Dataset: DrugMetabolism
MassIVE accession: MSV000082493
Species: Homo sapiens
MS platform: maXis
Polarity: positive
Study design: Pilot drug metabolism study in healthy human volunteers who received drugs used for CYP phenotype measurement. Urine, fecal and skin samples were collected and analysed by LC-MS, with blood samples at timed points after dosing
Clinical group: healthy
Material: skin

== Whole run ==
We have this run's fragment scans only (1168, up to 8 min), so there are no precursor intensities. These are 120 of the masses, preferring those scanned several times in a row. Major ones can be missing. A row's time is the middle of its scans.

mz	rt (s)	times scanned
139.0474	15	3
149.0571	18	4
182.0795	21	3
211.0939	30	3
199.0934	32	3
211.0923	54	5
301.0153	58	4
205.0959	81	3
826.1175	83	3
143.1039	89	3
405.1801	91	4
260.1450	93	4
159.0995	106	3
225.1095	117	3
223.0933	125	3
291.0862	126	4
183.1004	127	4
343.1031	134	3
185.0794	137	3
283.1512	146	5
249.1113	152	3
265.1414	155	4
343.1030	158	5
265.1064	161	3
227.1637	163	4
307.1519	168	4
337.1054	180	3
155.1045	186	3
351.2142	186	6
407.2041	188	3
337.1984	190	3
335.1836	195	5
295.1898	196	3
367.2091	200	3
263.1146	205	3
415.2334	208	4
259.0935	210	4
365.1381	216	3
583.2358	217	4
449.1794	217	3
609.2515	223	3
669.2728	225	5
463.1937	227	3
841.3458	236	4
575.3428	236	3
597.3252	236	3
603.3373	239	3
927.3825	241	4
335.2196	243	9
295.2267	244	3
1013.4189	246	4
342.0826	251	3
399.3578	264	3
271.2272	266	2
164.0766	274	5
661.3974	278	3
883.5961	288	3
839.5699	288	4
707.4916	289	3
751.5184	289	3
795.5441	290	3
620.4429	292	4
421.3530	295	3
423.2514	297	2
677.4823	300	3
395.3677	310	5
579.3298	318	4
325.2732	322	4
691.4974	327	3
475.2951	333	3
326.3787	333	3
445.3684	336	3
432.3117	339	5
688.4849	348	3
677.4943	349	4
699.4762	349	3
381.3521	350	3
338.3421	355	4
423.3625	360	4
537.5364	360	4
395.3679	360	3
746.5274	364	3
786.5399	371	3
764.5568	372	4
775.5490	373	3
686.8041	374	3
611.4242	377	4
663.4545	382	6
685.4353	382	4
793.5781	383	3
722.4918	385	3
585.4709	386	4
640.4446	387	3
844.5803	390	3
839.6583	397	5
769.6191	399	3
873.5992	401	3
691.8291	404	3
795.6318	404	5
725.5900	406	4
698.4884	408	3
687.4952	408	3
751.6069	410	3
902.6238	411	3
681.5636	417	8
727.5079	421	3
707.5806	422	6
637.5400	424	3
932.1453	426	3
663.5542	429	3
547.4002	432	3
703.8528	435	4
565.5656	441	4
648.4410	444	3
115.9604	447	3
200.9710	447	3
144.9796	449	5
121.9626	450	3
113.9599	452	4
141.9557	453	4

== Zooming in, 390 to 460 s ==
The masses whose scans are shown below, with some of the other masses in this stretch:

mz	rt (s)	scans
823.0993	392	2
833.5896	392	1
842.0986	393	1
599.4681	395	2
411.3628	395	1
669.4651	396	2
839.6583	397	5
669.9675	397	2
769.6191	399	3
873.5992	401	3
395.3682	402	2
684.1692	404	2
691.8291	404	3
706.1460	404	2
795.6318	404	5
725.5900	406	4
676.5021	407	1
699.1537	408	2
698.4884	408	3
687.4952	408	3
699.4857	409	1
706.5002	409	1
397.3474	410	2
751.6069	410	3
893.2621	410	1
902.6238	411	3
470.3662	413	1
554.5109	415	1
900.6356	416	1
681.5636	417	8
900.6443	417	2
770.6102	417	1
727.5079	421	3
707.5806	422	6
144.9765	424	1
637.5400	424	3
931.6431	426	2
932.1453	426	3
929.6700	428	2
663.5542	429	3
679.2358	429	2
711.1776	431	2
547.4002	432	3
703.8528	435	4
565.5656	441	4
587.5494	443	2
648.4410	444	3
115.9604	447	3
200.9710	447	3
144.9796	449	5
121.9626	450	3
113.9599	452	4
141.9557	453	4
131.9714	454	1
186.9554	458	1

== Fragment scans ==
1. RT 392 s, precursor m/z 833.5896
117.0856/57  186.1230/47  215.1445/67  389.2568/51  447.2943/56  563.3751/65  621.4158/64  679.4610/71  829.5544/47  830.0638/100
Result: Ion formula probably C48H83NO8P+. The selected precursor is its M+1 isotope peak.

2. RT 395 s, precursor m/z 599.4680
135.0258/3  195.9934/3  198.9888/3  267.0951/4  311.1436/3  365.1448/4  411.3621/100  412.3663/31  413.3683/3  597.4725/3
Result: Ion formula probably C38H63O5+. This scan alone may not settle the call.
Possible structures for C38H62O5 [M+H]+ (probability): CCC(CCC(C)C1CCC2C3C(=O)C=C4CC(OC(=O)CCCCCCCC(=O)O)CCC4(C)C3CCC12C)C(C)C (in silico), p=10%; not listed, p=90%
Peaks: 411.3621 C29H47O+ loss of C9H16O4

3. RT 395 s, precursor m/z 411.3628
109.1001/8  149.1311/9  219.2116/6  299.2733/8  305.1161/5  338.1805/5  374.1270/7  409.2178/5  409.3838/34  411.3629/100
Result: Ion formula probably C29H47O+. This scan alone may not settle the call.

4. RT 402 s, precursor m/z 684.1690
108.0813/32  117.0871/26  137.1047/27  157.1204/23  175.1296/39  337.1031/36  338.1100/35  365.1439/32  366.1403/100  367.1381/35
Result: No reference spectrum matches. No confident formula. Small ions: 108.0813 C7H10N+.

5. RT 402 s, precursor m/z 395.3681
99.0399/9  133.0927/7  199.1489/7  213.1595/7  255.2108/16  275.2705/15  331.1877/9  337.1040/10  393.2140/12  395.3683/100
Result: Ion formula probably C29H47+. This scan alone may not settle the call.

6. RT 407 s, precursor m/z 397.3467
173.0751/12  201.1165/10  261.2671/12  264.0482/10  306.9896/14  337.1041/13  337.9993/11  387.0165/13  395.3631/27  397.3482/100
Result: Ion formula probably C28H45O+. This scan alone may not settle the call.

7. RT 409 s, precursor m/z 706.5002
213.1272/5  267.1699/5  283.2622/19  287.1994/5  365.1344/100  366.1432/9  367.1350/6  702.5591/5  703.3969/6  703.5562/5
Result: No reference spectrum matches. Tentative formulas, best first: C37H73NO9P+, score 0.27.

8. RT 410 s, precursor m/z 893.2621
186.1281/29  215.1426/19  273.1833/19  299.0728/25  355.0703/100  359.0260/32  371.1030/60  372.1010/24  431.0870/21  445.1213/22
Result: Reads as siloxane background ion. This scan alone may not settle the call.

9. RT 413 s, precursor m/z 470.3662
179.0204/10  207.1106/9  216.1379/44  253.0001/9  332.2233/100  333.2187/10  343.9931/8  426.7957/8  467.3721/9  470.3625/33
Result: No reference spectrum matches. Tentative formulas, best first: C27H52NO3S+, score 0.18.

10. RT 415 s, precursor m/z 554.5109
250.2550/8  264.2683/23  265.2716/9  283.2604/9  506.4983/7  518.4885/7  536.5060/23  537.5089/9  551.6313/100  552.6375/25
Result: Ion formula C34H68NO4+; adduct and structure open. This scan alone may not settle the call. Some main peaks are unassigned, so the spectrum may be mixed.

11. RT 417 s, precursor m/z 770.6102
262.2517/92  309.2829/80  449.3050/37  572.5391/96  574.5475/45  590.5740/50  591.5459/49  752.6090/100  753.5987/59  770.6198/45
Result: Ion formula probably C44H84NO9+.

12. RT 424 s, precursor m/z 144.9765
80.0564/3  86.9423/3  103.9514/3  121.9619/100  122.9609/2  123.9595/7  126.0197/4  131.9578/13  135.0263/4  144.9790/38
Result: Reads as inorganic or metal-containing ion.

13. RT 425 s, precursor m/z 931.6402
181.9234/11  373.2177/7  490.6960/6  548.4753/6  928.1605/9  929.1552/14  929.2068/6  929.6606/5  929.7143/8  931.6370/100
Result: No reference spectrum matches. No confident formula.

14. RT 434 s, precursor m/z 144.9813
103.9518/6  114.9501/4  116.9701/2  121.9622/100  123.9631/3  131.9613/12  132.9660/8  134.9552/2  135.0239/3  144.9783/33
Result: Reads as inorganic or metal-containing ion.

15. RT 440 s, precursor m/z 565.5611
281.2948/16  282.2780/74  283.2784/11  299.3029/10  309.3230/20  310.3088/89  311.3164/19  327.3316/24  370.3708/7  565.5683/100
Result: Likely N-[2-(hexadecanoylamino)ethyl]octadecanamide, CCCCCCCCCCCCCCCCCC(=O)NCCNC(=O)CCCCCCCCCCCCCCC or a close isomer (C36H72N2O2, [M+H]+).
Peaks: 565.5683 C36H73N2O2+ precursor; 310.3088 C20H40NO+; 309.3230 C20H41N2+; 299.3029 C18H39N2O+; 282.2780 C18H36NO+; 281.2948 C18H37N2+

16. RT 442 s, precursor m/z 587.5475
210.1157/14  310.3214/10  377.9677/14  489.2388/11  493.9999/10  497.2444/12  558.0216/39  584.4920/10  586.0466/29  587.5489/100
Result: Comes out with scan 15, and together they fit one molecule, C36H72N2O2, as [M+H]+ there and [M+Na]+ here. So this ion is probably C36H72N2NaO2+.

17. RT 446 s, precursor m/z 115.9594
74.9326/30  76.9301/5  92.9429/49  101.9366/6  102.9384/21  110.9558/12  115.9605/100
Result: Reads as inorganic or metal-containing ion.

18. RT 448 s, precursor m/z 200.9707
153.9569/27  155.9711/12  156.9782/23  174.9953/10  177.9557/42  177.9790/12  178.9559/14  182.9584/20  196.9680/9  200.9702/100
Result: Reads as inorganic or metal-containing ion. This scan alone may not settle the call.

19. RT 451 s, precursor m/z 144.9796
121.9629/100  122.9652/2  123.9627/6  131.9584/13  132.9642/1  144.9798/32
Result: Reads as inorganic or metal-containing ion. This scan alone may not settle the call.

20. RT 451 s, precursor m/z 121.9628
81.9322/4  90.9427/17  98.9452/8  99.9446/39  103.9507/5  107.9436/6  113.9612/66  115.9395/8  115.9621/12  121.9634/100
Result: Reads as inorganic or metal-containing ion.

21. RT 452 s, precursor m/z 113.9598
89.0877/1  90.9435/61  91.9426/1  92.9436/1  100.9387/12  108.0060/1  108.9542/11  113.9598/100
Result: Reads as inorganic or metal-containing ion.

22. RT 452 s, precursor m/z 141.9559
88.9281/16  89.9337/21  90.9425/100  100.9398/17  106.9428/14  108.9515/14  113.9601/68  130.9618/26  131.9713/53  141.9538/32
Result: Reads as inorganic or metal-containing ion.

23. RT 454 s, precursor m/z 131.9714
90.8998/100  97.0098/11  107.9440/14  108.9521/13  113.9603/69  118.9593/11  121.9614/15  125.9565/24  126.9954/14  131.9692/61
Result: Reads as inorganic or metal-containing ion. This scan alone may not settle the call.

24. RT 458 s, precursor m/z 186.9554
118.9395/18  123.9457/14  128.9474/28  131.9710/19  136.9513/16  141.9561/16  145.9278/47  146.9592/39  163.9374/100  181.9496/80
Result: Reads as inorganic or metal-containing ion.

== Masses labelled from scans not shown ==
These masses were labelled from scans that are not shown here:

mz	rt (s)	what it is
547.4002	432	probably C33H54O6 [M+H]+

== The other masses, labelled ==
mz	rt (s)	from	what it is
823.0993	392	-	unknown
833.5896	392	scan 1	perhaps an isotope peak of C48H83NO8P+
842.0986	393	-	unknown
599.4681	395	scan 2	tentatively C38H63O5+
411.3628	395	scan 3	tentatively C29H47O+
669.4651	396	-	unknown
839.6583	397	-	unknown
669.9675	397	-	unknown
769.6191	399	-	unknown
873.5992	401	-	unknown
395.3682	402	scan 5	tentatively C29H47+
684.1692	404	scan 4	unknown
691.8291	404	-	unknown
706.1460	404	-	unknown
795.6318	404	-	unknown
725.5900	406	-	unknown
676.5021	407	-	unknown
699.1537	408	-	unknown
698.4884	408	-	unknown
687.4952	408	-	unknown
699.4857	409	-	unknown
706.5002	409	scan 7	unknown
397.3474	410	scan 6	tentatively C28H45O+
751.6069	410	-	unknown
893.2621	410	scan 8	probably a siloxane background ion
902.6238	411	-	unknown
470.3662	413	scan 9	unknown
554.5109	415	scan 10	probably C34H68NO4+ (the spectrum may be mixed)
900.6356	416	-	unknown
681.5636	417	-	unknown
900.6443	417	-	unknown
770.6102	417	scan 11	tentatively C44H84NO9+
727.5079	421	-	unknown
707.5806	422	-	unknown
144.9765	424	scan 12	probably an inorganic or metal-containing ion
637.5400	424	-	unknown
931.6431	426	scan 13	unknown
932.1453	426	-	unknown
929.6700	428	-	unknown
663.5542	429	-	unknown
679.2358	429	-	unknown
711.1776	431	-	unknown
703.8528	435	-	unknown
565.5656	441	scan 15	likely N-[2-(hexadecanoylamino)ethyl]octadecanamide or an isomer, C36H72N2O2 [M+H]+, usually a lab contaminant
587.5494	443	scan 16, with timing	probably [M+Na]+ of the molecule that gives 565.5656 (likely N-[2-(hexadecanoylamino)ethyl]octadecanamide or an isomer), usually a lab contaminant
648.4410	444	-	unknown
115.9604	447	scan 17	probably an inorganic or metal-containing ion
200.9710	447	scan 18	probably an inorganic or metal-containing ion
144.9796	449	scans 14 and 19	probably an inorganic or metal-containing ion
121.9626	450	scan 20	probably an inorganic or metal-containing ion
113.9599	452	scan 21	probably an inorganic or metal-containing ion
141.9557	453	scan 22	probably an inorganic or metal-containing ion
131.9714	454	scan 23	probably an inorganic or metal-containing ion
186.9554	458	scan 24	probably an inorganic or metal-containing ion

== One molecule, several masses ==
- At 441 s, 2 masses probably come from one molecule, likely N-[2-(hexadecanoylamino)ethyl]octadecanamide or an isomer (C36H72N2O2), usually a lab contaminant: 565.5656 [M+H]+ and 587.5494 [M+Na]+.